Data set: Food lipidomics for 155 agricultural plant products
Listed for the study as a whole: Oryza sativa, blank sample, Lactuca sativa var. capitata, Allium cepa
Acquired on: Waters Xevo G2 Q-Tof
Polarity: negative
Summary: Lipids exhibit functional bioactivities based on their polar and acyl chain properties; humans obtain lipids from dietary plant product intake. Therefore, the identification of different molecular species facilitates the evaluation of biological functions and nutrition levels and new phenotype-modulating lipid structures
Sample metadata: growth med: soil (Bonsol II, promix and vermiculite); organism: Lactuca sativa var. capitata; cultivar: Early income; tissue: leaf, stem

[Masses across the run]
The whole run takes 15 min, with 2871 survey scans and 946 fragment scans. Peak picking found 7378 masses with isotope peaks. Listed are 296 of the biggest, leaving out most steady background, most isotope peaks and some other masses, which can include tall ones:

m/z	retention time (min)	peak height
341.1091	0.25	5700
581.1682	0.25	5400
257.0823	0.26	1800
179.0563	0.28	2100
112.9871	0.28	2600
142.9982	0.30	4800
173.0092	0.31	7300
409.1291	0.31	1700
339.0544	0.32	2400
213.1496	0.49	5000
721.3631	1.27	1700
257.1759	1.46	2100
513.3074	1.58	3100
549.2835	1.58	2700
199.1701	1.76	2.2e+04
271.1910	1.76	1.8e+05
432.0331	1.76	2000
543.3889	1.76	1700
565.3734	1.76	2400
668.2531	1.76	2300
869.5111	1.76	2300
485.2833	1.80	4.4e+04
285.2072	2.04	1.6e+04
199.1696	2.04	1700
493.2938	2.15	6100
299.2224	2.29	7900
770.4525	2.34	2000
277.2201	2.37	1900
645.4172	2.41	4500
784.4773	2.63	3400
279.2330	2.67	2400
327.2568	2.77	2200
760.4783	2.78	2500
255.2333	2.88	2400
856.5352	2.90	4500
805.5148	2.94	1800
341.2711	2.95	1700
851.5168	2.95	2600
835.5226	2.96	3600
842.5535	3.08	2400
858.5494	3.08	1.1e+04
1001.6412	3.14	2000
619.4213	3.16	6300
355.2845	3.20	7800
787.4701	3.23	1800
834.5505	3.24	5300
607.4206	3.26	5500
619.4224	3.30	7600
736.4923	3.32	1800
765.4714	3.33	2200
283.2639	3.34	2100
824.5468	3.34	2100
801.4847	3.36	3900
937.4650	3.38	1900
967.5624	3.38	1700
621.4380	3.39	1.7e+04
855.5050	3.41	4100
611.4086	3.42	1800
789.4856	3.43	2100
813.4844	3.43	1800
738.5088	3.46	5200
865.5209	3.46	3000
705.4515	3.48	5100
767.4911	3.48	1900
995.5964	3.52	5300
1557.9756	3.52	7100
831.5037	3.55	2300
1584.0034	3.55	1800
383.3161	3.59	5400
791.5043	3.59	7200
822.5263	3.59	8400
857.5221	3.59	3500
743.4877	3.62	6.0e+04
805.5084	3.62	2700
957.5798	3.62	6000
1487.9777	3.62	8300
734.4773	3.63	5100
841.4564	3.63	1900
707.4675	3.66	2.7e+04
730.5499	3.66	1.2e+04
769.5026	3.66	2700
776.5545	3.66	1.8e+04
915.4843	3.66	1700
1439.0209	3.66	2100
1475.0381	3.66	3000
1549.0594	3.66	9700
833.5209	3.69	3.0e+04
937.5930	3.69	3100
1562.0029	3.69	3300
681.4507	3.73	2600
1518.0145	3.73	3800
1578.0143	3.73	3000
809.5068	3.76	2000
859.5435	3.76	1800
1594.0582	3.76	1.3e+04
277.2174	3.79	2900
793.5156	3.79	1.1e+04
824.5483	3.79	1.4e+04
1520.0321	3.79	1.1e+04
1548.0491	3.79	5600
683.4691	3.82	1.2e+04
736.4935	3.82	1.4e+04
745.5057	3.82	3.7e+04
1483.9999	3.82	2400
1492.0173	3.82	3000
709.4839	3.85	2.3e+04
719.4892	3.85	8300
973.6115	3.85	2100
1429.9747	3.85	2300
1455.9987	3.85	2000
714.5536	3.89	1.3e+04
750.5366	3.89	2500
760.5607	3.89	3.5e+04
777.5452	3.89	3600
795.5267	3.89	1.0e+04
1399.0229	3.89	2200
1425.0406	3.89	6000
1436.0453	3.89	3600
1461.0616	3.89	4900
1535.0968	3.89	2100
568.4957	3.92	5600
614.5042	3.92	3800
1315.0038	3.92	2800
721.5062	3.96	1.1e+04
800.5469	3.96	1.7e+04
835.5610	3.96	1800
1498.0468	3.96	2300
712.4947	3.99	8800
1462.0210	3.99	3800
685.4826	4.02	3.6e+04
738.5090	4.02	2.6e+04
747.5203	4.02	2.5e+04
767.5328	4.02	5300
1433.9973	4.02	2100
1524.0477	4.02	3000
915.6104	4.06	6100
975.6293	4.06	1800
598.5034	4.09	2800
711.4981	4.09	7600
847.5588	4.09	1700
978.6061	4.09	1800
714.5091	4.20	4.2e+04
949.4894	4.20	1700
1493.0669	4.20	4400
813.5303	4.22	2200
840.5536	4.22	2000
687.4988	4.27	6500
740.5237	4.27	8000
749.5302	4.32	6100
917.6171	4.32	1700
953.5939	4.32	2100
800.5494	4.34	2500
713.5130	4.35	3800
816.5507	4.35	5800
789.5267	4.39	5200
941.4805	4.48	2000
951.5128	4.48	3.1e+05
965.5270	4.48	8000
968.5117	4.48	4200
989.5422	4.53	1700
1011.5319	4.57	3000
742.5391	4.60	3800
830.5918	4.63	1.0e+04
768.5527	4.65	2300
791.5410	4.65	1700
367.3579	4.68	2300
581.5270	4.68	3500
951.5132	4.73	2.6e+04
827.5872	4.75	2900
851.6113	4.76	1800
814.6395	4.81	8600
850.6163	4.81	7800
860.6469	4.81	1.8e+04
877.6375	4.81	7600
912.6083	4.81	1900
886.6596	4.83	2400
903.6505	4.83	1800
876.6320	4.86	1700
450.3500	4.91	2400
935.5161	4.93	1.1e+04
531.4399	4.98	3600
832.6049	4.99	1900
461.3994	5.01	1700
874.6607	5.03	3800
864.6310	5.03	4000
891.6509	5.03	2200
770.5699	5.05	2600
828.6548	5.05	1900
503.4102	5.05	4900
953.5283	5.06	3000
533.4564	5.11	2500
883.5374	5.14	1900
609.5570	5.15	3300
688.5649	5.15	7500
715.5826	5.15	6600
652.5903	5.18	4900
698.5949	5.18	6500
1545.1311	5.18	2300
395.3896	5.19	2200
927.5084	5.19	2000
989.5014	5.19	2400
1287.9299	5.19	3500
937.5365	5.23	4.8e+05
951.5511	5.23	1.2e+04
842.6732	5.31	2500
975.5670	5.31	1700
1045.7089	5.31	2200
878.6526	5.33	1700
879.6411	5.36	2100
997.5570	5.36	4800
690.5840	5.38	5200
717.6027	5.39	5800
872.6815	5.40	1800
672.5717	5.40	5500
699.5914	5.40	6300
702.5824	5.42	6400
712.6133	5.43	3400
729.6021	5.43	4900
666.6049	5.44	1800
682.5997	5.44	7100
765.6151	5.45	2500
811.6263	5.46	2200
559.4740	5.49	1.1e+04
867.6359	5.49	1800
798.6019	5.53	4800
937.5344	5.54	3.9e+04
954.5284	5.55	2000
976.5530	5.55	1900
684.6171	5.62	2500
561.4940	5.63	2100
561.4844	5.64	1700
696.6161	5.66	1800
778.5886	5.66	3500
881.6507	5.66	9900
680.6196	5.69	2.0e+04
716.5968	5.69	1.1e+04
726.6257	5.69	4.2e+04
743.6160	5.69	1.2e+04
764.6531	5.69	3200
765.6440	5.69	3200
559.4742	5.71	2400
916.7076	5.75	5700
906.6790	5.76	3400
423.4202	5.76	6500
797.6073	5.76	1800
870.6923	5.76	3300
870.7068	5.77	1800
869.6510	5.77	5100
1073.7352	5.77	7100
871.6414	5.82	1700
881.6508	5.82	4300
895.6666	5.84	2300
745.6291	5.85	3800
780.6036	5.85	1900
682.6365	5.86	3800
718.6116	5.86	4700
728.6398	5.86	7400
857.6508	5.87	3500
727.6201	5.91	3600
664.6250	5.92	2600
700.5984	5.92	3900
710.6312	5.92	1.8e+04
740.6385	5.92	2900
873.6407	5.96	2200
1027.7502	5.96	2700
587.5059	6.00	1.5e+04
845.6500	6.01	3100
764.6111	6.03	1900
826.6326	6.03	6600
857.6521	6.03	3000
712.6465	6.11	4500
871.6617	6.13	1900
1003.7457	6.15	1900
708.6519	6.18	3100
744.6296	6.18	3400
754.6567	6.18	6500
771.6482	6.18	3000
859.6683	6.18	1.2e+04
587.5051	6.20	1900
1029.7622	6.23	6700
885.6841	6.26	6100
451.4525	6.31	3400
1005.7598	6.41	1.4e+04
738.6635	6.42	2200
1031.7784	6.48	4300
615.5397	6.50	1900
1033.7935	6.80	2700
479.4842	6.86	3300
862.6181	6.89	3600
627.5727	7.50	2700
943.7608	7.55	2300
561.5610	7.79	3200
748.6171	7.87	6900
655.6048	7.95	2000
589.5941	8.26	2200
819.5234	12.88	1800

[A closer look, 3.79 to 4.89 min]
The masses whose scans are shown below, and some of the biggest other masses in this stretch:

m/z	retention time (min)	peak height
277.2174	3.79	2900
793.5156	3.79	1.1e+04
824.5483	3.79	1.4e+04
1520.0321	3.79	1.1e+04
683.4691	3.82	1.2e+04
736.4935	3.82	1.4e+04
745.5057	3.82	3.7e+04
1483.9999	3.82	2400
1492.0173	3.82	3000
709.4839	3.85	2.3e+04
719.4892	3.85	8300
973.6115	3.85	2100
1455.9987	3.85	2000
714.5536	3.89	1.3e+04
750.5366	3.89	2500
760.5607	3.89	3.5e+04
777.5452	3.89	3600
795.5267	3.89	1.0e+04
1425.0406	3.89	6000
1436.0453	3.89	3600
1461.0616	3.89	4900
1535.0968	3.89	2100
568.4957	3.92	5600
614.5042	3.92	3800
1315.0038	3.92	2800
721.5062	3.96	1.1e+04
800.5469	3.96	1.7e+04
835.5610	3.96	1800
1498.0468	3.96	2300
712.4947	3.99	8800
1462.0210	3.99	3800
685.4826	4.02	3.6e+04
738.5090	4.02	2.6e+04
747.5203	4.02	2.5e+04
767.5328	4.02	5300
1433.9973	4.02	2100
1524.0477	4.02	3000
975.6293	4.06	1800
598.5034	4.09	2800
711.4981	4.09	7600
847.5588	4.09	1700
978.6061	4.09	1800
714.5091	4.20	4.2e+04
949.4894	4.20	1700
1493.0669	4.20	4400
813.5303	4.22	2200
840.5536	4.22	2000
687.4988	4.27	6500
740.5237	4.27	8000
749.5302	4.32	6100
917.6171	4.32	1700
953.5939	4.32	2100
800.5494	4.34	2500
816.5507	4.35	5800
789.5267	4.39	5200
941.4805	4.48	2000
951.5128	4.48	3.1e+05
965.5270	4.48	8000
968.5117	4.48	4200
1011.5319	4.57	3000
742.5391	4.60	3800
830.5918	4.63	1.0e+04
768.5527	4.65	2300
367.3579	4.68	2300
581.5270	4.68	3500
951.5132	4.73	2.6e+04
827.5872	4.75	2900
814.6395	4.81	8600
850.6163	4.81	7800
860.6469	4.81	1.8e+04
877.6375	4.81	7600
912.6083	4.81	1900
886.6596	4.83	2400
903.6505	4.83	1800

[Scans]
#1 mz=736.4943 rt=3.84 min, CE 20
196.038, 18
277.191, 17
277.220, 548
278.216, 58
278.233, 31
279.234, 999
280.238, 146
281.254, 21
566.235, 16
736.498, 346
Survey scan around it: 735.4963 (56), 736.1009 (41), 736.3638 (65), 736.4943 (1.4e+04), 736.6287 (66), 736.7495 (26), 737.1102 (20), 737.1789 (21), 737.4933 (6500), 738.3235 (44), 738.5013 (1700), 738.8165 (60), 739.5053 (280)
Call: PE 18:2_18:3, C41H72NO8P, [M-H]-; phosphatidylethanolamine by its class-specific fragments. Chain lengths come from the fragments; sn-positions and double-bond positions are open.
Annotated peaks: 736.498 C41H71NO8P- precursor | 279.234 C18H31O2- | 278.216 C17H28NO2- | 277.220 C18H29O2-

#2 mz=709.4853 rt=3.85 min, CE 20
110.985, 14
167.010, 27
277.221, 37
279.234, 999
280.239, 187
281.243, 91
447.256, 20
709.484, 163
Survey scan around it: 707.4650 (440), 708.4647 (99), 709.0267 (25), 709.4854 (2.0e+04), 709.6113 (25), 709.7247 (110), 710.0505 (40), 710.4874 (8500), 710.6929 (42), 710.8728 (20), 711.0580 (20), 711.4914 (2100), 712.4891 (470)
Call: Lipid *OCC(COP(=O)(O)OC)O* with * = 2 chains, 36:4 in total (C40H71O8P, [M-H]-), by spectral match. Sum composition; the individual chains are not resolved.
Annotated peaks: 709.484 C40H70O8P- precursor | 447.256 C22H40O7P- | 279.234 C18H31O2- | 167.010 C4H8O5P- | 110.985 CH4O4P-

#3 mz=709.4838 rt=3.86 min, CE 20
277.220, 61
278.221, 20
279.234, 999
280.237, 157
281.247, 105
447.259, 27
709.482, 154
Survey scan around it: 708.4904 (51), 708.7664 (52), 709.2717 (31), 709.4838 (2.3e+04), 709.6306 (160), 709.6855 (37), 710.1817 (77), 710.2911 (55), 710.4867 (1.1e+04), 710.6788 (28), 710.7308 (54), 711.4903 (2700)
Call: *OCC(COP(=O)(O)OC)O* with * = 2 chains, 36:4 in total, C40H71O8P, [M-H]- (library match). Only the total of carbons and double bonds is known.
Annotated peaks: 709.482 C40H70O8P- precursor | 281.247 C18H33O2- | 279.234 C18H31O2- | 277.220 C18H29O2-

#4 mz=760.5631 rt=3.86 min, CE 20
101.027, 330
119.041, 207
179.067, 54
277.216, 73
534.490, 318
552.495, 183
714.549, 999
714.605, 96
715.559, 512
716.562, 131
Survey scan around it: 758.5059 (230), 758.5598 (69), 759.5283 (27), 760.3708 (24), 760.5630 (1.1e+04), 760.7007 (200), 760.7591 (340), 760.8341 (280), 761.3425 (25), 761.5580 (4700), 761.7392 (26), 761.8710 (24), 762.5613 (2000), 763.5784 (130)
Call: Composition C41H78NO11-; not identified further. Confidence 0.97.
Annotated peaks: 714.549 C40H76NO9- (CH2O2 lost) | 534.490 C34H64NO3- | 277.216 C18H29O2-

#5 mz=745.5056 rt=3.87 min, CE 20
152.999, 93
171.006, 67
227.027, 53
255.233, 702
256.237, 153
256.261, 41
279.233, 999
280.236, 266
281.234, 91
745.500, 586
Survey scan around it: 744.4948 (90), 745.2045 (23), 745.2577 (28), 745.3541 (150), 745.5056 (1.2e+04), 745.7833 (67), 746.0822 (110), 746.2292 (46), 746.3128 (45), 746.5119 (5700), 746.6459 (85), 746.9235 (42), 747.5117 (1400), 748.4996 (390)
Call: Likely formula C40H75O10P ([M-H]-, ion C40H74O10P-). Confidence 0.99. Class: Glycerophospholipids.
Annotated peaks: 745.500 C40H74O10P- precursor | 279.233 C18H31O2- | 255.233 C16H31O2- | 171.006 C3H8O6P-

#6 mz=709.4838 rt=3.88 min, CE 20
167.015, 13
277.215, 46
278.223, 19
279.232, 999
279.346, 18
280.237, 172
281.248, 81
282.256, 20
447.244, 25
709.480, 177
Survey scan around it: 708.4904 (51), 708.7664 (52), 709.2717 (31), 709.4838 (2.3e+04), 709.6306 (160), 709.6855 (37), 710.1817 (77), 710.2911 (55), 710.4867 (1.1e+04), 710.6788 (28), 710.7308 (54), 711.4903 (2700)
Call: C40H71O8P, seen as [M-H]-: *OCC(COP(=O)(O)OC)O* with * = 2 chains, 36:4 in total. Only the total of carbons and double bonds is known.
Annotated peaks: 709.480 C40H70O8P- precursor | 281.248 C18H33O2- | 279.232 C18H31O2-

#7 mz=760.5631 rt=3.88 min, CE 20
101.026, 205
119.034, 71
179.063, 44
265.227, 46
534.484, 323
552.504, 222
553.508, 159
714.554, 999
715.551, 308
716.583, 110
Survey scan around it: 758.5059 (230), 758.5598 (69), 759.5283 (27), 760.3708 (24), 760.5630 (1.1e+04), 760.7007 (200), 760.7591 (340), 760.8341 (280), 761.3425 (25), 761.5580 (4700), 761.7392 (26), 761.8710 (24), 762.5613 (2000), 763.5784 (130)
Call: Composition C41H78NO11-; not identified further. Confidence 1.00. Class: Sphingolipids.
Annotated peaks: 714.554 C40H76NO9- (CH2O2 lost) | 552.504 C34H66NO4- | 119.034 C4H7O4- | 101.026 C4H5O3-

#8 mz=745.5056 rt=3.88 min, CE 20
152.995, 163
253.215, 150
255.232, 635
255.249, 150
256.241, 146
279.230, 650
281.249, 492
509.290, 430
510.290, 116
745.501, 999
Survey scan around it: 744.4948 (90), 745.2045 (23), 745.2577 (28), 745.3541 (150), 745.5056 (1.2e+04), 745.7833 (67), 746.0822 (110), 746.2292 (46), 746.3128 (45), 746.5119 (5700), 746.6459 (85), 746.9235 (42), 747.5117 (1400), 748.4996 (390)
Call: Fragments are those of a phosphatidylglycerol (or its isomer BMP). Mass fits PG 16:0_18:2, C40H75O10P, as [M-H]-. Double-bond positions are not determined.
Annotated peaks: 745.501 C40H74O10P- precursor | 509.290 C24H46O9P- | 281.249 C18H33O2- | 255.232 C16H31O2- | 152.995 C3H6O5P-

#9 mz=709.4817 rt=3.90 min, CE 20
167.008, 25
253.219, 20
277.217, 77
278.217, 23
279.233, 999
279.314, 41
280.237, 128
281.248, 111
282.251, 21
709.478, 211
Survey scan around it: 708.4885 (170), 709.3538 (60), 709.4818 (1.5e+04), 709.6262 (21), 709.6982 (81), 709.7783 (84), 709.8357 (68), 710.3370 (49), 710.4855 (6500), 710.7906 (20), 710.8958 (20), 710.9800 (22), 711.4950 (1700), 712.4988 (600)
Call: *OCC(COP(=O)(O)OC)O* with * = 2 chains, 36:4 in total, C40H71O8P, [M-H]- (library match). Only the total of carbons and double bonds is known.
Annotated peaks: 709.478 C40H70O8P- precursor | 281.248 C18H33O2- | 279.233 C18H31O2- | 277.217 C18H29O2- | 253.219 C16H29O2-

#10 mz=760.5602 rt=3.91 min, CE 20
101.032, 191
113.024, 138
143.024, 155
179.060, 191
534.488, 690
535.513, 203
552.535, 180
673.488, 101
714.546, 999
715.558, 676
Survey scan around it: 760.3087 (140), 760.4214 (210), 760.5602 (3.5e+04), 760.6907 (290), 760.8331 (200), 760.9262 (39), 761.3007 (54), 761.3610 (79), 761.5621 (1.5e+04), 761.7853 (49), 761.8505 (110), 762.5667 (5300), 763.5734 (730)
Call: Composition C41H78NO11-; not identified further. Confidence 0.96. Class: Sphingolipids.
Annotated peaks: 673.488 C37H69O10- (C4H9NO lost) | 552.535 C35H70NO3- | 535.513 C35H67O3- | 534.488 C34H64NO3- | 113.024 C5H5O3-

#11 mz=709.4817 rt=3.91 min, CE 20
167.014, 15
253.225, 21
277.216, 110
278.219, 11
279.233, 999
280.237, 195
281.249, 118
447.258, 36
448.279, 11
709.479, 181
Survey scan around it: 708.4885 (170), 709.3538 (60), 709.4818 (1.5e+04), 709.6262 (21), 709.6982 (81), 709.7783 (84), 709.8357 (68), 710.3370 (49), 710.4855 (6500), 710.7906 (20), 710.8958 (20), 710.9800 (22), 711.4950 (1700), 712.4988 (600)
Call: Lipid *OCC(COP(=O)(O)OC)O* with * = 2 chains, 36:4 in total (C40H71O8P, [M-H]-), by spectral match. Only the total of carbons and double bonds is known.
Annotated peaks: 709.479 C40H70O8P- precursor | 281.249 C18H33O2- | 279.233 C18H31O2- | 277.216 C18H29O2-

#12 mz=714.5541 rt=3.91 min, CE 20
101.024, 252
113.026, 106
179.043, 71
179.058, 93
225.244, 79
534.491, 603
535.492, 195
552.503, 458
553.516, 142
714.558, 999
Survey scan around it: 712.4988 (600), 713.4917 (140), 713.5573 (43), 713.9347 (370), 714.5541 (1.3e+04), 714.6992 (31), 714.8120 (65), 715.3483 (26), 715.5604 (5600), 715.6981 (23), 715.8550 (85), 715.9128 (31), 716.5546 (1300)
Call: Appears at about the same time as scan 4, and the two masses fit one molecule, C40H77NO9, as [M+HCOO]- there and [M-H]- here. That would make the ion C40H76NO9-.
Annotated peaks: 714.558 C40H76NO9- precursor | 553.516 C35H69O4- | 552.503 C34H66NO4- | 534.491 C34H64NO3- | 179.058 C6H11O6- | 113.026 C5H5O3- | 101.024 C4H5O3-

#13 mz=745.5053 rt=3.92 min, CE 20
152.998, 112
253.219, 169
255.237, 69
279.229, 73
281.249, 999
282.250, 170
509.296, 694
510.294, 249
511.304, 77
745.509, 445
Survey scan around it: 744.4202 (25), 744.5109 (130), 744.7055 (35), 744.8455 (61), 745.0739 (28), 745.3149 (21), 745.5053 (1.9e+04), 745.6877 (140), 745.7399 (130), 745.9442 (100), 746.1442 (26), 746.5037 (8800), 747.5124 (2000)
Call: [M-H]- of PG 16:1_18:1, C40H75O10P (rule-based lipid annotation). Chain lengths come from the fragments; sn-positions and double-bond positions are open.
Annotated peaks: 745.509 C40H74O10P- precursor | 511.304 C24H48O9P- | 281.249 C18H33O2- | 253.219 C16H29O2- | 152.998 C3H6O5P-

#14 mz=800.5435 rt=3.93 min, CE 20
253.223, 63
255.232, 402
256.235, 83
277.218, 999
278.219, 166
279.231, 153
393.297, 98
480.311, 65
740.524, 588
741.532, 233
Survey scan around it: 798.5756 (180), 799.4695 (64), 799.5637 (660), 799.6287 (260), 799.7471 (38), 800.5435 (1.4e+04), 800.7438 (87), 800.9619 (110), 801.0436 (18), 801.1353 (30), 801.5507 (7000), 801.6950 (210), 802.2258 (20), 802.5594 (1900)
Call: Lipid: PC 16:0_18:3 (C42H78NO8P, [M+HCOO]-). Chain lengths come from the fragments; sn-positions and double-bond positions are open.
Annotated peaks: 740.524 C41H75NO8P- (C2H4O2 lost) | 480.311 C23H47NO7P- | 279.231 C18H31O2- | 277.218 C18H29O2- | 255.232 C16H31O2-

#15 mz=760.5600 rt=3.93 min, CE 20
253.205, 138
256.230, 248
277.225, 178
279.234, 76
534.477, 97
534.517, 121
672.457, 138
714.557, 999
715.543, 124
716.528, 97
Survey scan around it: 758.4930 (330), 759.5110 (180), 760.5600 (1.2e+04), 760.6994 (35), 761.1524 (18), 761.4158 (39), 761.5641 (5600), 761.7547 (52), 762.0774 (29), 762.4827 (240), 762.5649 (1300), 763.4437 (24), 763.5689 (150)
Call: Comes out with scan 12, and together they fit one molecule, C40H77NO9, as [M-H]- there and [M+HCOO]- here. So this ion is probably C41H78NO11-.
Annotated peaks: 716.528 C39H74NO10- (C2H4O lost) | 715.543 C40H75O10- (CH3NO lost) | 714.557 C40H76NO9- (CH2O2 lost) | 534.477 C30H64NO6- | 279.234 C18H31O2- | 256.230 C15H30NO2-

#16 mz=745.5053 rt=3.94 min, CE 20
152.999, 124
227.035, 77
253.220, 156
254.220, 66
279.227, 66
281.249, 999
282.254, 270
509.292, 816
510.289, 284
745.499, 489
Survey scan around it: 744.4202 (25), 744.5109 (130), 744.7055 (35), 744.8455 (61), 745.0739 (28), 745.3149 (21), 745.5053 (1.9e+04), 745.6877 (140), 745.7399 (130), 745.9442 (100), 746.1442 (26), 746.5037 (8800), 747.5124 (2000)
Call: Best ion formula, uncertain: C40H74O10P-.
Annotated peaks: 745.499 C40H74O10P- precursor | 509.292 C24H46O9P- | 281.249 C18H33O2- | 253.220 C16H29O2-

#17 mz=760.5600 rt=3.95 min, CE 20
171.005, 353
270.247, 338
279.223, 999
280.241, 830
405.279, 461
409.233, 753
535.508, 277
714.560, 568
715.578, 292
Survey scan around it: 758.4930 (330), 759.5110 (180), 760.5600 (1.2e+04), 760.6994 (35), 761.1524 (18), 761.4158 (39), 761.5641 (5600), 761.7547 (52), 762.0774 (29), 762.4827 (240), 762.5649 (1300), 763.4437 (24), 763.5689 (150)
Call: Appears at about the same time as scan 12, and the two masses fit one molecule, C40H77NO9, as [M-H]- there and [M+HCOO]- here. That would make the ion C41H78NO11-.
Annotated peaks: 714.560 C40H76NO9- (CH2O2 lost) | 535.508 C35H67O3- | 405.279 C28H37O2-

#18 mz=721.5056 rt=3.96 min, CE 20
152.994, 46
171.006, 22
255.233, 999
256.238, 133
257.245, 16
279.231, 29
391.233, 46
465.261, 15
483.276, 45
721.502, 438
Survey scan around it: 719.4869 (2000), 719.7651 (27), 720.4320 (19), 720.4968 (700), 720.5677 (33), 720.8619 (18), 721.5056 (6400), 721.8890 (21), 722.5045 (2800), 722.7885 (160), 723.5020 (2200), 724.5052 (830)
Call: C38H75O10P, seen as [M-H]-: PG 16:0_16:0. The spectrum gives chain length, not branching or attachment site. Compound class: phosphatidylglycerol (or its isomer BMP).
Annotated peaks: 721.502 C38H74O10P- precursor | 483.276 C22H44O9P- | 465.261 C22H42O8P- | 255.233 C16H31O2- | 171.006 C3H8O6P-

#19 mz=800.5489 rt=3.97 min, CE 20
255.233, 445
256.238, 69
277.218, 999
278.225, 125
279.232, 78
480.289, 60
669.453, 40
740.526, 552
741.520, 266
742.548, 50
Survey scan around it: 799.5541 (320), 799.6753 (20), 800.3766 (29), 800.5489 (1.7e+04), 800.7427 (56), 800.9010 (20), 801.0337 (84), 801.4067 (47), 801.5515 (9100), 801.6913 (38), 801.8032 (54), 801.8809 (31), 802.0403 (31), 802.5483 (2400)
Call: phosphatidylcholine; PC 16:0_18:3; C42H78NO8P; [M+HCOO]-.
Annotated peaks: 740.526 C41H75NO8P- (C2H4O2 lost) | 669.453 C37H66O8P- | 480.289 C26H43NO5P- | 279.232 C18H31O2- | 277.218 C18H29O2- | 255.233 C16H31O2-

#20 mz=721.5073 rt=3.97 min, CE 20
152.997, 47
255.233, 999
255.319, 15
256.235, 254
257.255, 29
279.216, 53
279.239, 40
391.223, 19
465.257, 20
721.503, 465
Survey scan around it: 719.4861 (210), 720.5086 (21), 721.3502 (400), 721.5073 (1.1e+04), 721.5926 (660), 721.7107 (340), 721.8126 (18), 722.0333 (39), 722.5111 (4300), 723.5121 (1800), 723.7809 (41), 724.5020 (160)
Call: [M-H]- of PG 16:0_16:0, C38H75O10P (rule-based lipid annotation). Branching and the place of the chain on the backbone are not determined.
Annotated peaks: 721.503 C38H74O10P- precursor | 279.216 C14H31O5- | 255.233 C16H31O2- | 152.997 C3H6O5P-

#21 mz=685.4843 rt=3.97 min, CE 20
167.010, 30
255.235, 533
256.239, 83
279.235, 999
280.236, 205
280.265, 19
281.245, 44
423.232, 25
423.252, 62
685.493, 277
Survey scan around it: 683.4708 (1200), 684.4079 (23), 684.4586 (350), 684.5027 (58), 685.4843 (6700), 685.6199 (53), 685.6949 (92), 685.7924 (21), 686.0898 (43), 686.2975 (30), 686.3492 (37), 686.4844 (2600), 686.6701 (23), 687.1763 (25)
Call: Likely formula C38H71O8P ([M-H]-, ion C38H70O8P-). Confidence 1.00. Class: Glycerophospholipids.
Annotated peaks: 423.252 C20H40O7P- | 279.235 C18H31O2- | 255.235 C16H31O2-
Chance of each structure for C38H71O8P [M-H]-: CCCCCC=CCC=CCCCCCCCC(=O)OCC(COP(=O)(O)OC)OC(=O)CCCCCCCCCCCCCCC (in silico): 0.13 | CCCCCCC=CCCCCCCCC(=O)OCC(COP(=O)(O)OC)OC(=O)CCCCCCCC=CCCCCCCCC: 0.11 | CCCCCCCC=CCCCCCCCC(=O)OCC(COP(=O)(O)OC)OC(=O)CCCCCCCC=CCCCCCCC: 0.04 | none of these: 0.72

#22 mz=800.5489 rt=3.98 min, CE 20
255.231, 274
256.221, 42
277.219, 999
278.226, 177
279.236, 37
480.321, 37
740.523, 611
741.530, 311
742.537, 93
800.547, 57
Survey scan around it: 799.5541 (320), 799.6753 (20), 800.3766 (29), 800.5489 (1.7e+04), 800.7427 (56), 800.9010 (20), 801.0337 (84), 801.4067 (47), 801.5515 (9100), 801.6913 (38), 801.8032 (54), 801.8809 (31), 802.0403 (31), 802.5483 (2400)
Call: phosphatidylcholine; PC 16:0_18:3; C42H78NO8P; [M+HCOO]-.
Annotated peaks: 800.547 C43H79NO10P- precursor | 742.537 C41H77NO8P- (C2H2O2 lost) | 740.523 C41H75NO8P- (C2H4O2 lost) | 277.219 C18H29O2- | 255.231 C16H31O2-

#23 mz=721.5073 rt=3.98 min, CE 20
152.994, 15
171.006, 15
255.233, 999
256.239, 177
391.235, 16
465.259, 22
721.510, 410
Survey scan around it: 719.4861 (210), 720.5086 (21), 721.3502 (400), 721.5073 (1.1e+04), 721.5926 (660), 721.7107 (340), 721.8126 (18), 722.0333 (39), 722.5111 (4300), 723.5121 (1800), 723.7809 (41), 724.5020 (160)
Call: Best ion formula, uncertain: C38H74O10P-.
Annotated peaks: 721.510 C38H74O10P- precursor | 255.233 C16H31O2-

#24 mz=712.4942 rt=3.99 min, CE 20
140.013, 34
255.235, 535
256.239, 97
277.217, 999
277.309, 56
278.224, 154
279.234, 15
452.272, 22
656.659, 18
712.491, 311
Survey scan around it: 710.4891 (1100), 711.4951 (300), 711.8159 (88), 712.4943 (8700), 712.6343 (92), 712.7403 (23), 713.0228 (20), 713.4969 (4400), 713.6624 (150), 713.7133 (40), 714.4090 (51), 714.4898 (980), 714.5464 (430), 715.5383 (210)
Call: PE 16:0_18:3, C39H72NO8P, [M-H]-; phosphatidylethanolamine by its class-specific fragments.
Annotated peaks: 712.491 C39H71NO8P- precursor | 277.217 C18H29O2- | 255.235 C16H31O2-

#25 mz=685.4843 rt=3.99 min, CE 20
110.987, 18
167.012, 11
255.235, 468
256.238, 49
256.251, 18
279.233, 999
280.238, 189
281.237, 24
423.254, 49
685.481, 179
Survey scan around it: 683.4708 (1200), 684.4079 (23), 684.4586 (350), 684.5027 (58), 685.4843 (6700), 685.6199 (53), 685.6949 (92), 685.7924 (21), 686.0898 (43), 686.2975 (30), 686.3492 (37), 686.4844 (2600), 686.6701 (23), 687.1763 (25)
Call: Likely formula C38H71O8P ([M-H]-, ion C38H70O8P-). Confidence 1.00. Class: Glycerophospholipids.
Annotated peaks: 685.481 C38H70O8P- precursor | 423.254 C20H40O7P- | 279.233 C18H31O2- | 255.235 C16H31O2-
Chance of each structure for C38H71O8P [M-H]-: CCCCCC=CCC=CCCCCCCCC(=O)OCC(COP(=O)(O)OC)OC(=O)CCCCCCCCCCCCCCC (in silico): 0.13 | CCCCCCC=CCCCCCCCC(=O)OCC(COP(=O)(O)OC)OC(=O)CCCCCCCC=CCCCCCCCC: 0.11 | CCCCCCCC=CCCCCCCCC(=O)OCC(COP(=O)(O)OC)OC(=O)CCCCCCCC=CCCCCCCC: 0.04 | none of these: 0.72

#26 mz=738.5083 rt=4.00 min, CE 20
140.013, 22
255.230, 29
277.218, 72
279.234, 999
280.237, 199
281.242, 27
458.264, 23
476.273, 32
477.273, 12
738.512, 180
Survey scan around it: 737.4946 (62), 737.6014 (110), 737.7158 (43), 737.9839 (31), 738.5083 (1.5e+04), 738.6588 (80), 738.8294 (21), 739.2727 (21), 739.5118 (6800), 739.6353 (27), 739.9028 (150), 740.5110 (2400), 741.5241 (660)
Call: phosphatidylethanolamine; PE 18:2_18:2; C41H74NO8P; [M-H]-.
Annotated peaks: 738.512 C41H73NO8P- precursor | 279.234 C18H31O2- | 277.218 C18H29O2-

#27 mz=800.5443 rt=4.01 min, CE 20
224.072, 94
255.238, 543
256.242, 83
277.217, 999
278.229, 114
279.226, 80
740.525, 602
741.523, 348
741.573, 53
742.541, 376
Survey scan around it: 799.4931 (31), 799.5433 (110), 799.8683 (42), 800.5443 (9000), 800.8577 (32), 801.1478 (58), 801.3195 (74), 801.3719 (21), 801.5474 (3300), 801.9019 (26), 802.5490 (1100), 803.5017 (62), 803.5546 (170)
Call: Likely formula C42H78NO8P ([M+HCOO]-, ion C43H79NO10P-). Confidence 0.98. Class: Glycerophospholipids.
Annotated peaks: 742.541 C41H77NO8P- (C2H2O2 lost) | 740.525 C41H75NO8P- (C2H4O2 lost) | 277.217 C18H29O2-

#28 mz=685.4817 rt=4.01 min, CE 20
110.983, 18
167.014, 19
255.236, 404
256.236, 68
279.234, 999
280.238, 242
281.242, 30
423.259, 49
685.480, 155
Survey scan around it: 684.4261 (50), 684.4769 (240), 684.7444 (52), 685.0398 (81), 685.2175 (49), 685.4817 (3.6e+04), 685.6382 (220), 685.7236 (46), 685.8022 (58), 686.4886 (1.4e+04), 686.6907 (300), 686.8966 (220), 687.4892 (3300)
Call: Likely formula C38H71O8P ([M-H]-, ion C38H70O8P-). Confidence 1.00. Class: Glycerophospholipids.
Annotated peaks: 685.480 C38H70O8P- precursor | 279.234 C18H31O2- | 255.236 C16H31O2-
Chance of each structure for C38H71O8P [M-H]-: CCCCCC=CCC=CCCCCCCCC(=O)OCC(COP(=O)(O)OC)OC(=O)CCCCCCCCCCCCCCC (in silico): 0.13 | CCCCCCC=CCCCCCCCC(=O)OCC(COP(=O)(O)OC)OC(=O)CCCCCCCC=CCCCCCCCC: 0.11 | CCCCCCCC=CCCCCCCCC(=O)OCC(COP(=O)(O)OC)OC(=O)CCCCCCCC=CCCCCCCC: 0.04 | none of these: 0.72

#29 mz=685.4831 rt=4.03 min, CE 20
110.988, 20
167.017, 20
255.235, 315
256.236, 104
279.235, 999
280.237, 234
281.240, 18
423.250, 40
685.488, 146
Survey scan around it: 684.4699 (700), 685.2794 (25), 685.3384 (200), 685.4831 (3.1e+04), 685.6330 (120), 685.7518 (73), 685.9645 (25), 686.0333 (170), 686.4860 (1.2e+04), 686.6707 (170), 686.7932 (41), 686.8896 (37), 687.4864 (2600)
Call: Likely formula C38H71O8P ([M-H]-, ion C38H70O8P-). Confidence 1.00. Class: Glycerophospholipids.
Annotated peaks: 685.488 C38H70O8P- precursor | 423.250 C20H40O7P- | 279.235 C18H31O2- | 255.235 C16H31O2-
Chance of each structure for C38H71O8P [M-H]-: CCCCCC=CCC=CCCCCCCCC(=O)OCC(COP(=O)(O)OC)OC(=O)CCCCCCCCCCCCCCC (in silico): 0.13 | CCCCCCC=CCCCCCCCC(=O)OCC(COP(=O)(O)OC)OC(=O)CCCCCCCC=CCCCCCCCC: 0.11 | CCCCCCCC=CCCCCCCCC(=O)OCC(COP(=O)(O)OC)OC(=O)CCCCCCCC=CCCCCCCC: 0.04 | none of these: 0.72

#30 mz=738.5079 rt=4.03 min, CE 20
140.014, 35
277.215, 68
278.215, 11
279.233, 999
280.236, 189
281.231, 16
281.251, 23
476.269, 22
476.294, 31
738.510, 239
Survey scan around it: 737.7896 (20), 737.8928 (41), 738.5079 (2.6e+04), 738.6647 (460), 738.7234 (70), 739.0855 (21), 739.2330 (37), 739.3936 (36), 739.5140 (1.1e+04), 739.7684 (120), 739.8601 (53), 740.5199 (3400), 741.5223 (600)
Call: Likely formula C41H74NO8P ([M-H]-, ion C41H73NO8P-). Confidence 0.99. Class: Glycerophospholipids.
Annotated peaks: 738.510 C41H73NO8P- precursor | 279.233 C18H31O2- | 277.215 C18H29O2-

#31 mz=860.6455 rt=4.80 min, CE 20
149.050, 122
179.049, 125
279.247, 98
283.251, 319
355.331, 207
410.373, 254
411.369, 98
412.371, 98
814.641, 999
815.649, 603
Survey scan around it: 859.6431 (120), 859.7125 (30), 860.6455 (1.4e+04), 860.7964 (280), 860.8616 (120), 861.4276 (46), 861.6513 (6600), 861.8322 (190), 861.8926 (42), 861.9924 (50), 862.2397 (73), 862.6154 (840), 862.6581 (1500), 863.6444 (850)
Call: Composition C47H90NO12-; not identified further. Confidence 0.98. Class: Sphingolipids. This scan alone may not settle the call.
Annotated peaks: 814.641 C46H88NO10- (CH2O2 lost) | 179.049 C13H7O-

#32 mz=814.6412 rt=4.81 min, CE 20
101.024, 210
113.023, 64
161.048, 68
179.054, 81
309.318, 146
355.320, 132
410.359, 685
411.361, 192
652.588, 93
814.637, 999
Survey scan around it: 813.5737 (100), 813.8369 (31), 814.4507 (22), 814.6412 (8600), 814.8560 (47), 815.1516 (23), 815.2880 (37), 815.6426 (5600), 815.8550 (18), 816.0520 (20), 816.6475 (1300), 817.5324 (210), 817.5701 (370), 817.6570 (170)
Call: Elutes with scan 31, and together they fit one molecule, C46H89NO10, as [M+HCOO]- there and [M-H]- here. Tentatively the lipid HexCer 40:1;O4 (C46H89NO10, [M-H]-). Confidence 0.65.
Annotated peaks: 814.637 C46H88NO10- precursor | 652.588 C40H78NO5- | 355.320 C22H43O3- | 309.318 C21H41O- | 101.024 C4H5O3-

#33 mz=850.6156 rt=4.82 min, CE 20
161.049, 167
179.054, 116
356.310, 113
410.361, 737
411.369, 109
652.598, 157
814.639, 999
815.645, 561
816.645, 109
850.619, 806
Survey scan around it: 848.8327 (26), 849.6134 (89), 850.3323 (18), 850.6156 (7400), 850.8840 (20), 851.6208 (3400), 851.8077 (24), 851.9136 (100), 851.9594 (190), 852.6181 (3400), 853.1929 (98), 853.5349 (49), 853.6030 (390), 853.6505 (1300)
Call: Comes out with scan 32, and the two masses fit one molecule, C46H89NO10, as [M-H]- there and [M+Cl]- here. [M+Cl]- of HexCer 40:1;O4, C46H89NO10. Confidence 0.93.
Annotated peaks: 850.619 C46H89ClNO10- precursor | 814.639 C46H88NO10- (HCl lost) | 356.310 C22H43ClN-

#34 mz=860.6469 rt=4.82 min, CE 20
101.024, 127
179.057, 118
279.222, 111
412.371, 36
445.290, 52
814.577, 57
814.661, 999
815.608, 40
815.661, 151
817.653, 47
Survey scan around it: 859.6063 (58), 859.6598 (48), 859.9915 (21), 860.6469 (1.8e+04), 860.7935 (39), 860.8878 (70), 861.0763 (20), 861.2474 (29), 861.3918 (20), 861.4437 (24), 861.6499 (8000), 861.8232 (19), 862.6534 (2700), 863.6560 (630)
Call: Elutes with scan 33, and together they fit one molecule, C46H89NO10, as [M+Cl]- there and [M+HCOO]- here. The ion is then C47H90NO12-.

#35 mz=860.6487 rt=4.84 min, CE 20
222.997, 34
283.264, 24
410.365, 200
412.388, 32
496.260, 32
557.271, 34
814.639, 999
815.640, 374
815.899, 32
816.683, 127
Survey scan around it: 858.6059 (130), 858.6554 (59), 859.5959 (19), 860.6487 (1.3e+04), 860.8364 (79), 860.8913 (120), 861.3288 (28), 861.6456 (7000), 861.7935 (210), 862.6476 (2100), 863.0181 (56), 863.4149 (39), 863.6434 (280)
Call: Elutes with scan 33, and together they fit one molecule, C46H89NO10, as [M+Cl]- there and [M+HCOO]- here. So this ion is probably C47H90NO12-.
Annotated peaks: 814.639 C46H88NO10- (CH2O2 lost) | 410.365 C25H48NO3-

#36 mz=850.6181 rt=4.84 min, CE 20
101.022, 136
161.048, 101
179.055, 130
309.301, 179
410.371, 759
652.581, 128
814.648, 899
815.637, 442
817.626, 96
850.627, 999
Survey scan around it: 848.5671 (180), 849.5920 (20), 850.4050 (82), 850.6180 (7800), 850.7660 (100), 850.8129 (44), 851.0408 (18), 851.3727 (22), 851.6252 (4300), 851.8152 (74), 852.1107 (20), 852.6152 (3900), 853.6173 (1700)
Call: Elutes with scan 32, and the two masses fit one molecule, C46H89NO10, as [M-H]- there and [M+Cl]- here. [M+Cl]- of HexCer 40:1;O4, C46H89NO10. Confidence 0.93.
Annotated peaks: 850.627 C46H89ClNO10- precursor | 814.648 C46H88NO10- (HCl lost) | 652.581 C41H79ClNO2- | 179.055 C6H11O6-

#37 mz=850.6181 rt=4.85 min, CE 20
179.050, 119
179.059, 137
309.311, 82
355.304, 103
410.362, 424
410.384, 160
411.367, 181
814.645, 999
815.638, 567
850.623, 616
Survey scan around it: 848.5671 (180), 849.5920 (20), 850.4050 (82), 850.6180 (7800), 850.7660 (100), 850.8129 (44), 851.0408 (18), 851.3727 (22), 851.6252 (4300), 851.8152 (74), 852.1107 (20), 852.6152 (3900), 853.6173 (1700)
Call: Elutes with scan 32, and together they fit one molecule, C46H89NO10, as [M-H]- there and [M+Cl]- here. [M+Cl]- of HexCer 40:1;O4, C46H89NO10. Confidence 0.94.
Annotated peaks: 850.623 C46H89ClNO10- precursor | 814.645 C46H88NO10- (HCl lost) | 410.384 C29H48N- | 410.362 C25H48NO3- | 355.304 C25H39O-

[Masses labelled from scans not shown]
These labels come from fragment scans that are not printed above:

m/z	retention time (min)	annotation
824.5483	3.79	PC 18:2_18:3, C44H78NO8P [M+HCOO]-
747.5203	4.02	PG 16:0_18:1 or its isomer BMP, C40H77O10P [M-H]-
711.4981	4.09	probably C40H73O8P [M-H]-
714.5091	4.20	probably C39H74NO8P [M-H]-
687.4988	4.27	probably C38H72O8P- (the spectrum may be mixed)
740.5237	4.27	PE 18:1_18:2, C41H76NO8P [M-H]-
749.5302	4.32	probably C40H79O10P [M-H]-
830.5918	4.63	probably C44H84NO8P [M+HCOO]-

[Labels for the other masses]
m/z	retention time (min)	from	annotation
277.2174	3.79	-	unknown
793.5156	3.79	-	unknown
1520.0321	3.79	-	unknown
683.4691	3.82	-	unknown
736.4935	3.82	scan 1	PE 18:2_18:3, C41H72NO8P [M-H]-
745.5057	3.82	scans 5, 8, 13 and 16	PG 16:0_18:2 or its isomer BMP, C40H75O10P [M-H]-
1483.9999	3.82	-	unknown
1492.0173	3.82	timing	probably [2M-H]- of the molecule that gives 745.5057 (PG 16:0_18:2 or its isomer BMP)
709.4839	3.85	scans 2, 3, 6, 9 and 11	probably C40H71O8P [M-H]-
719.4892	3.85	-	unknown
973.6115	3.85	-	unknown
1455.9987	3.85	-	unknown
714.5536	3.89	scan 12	probably C40H77NO9 [M-H]-
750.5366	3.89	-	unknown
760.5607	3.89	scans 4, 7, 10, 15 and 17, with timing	probably [M+HCOO]- of the molecule that gives 714.5536 (C40H77NO9)
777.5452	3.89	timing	probably [M+NO3]- of the molecule that gives 714.5536 (C40H77NO9)
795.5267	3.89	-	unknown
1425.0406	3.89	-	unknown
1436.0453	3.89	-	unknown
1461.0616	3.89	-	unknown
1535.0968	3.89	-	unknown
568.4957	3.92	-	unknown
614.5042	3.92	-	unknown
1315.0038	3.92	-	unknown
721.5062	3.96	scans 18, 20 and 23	putatively PG 16:0_16:0 or its isomer BMP, C38H75O10P [M-H]-
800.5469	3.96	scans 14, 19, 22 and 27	PC 16:0_18:3, C42H78NO8P [M+HCOO]-
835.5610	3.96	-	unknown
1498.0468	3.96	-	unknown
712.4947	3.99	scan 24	PE 16:0_18:3, C39H72NO8P [M-H]-
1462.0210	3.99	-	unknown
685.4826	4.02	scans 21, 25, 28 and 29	probably C38H71O8P [M-H]-
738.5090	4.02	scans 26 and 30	PE 18:2_18:2, C41H74NO8P [M-H]-
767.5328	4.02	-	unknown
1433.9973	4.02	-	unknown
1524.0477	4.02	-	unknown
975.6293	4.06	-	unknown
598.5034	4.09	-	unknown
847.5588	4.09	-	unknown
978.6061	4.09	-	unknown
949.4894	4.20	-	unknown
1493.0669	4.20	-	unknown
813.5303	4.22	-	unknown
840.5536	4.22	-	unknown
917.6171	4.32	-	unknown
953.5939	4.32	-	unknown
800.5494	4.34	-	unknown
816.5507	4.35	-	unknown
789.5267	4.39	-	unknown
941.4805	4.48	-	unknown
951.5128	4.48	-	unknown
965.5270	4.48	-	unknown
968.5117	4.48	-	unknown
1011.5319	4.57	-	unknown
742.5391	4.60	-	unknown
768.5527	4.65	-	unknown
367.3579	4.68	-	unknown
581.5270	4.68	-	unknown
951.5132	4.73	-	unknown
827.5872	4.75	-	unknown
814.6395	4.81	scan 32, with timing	probably [M-H]- of the molecule that gives 850.6163 (HexCer 40:1;O4)
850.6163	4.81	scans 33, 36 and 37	HexCer 40:1;O4, C46H89NO10 [M+Cl]-
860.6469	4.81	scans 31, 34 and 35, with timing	probably [M+HCOO]- of the molecule that gives 850.6163 (HexCer 40:1;O4)
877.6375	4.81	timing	probably [M+NO3]- of the molecule that gives 850.6163 (HexCer 40:1;O4)
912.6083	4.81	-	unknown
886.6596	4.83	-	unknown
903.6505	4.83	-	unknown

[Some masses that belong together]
- At 3.82 min, 2 masses probably come from one molecule, PG 16:0_18:2 or its isomer BMP (C40H75O10P): 745.5057 [M-H]- and 1492.0173 [2M-H]-.
- At 3.89 min, 3 masses probably come from one molecule, C40H77NO9: 714.5536 [M-H]-, 760.5607 [M+HCOO]- and 777.5452 [M+NO3]-.
- At 4.81 min, 4 masses probably come from one molecule, HexCer 40:1;O4 (C46H89NO10): 850.6163 [M+Cl]-, 814.6395 [M-H]-, 860.6469 [M+HCOO]- and 877.6375 [M+NO3]-.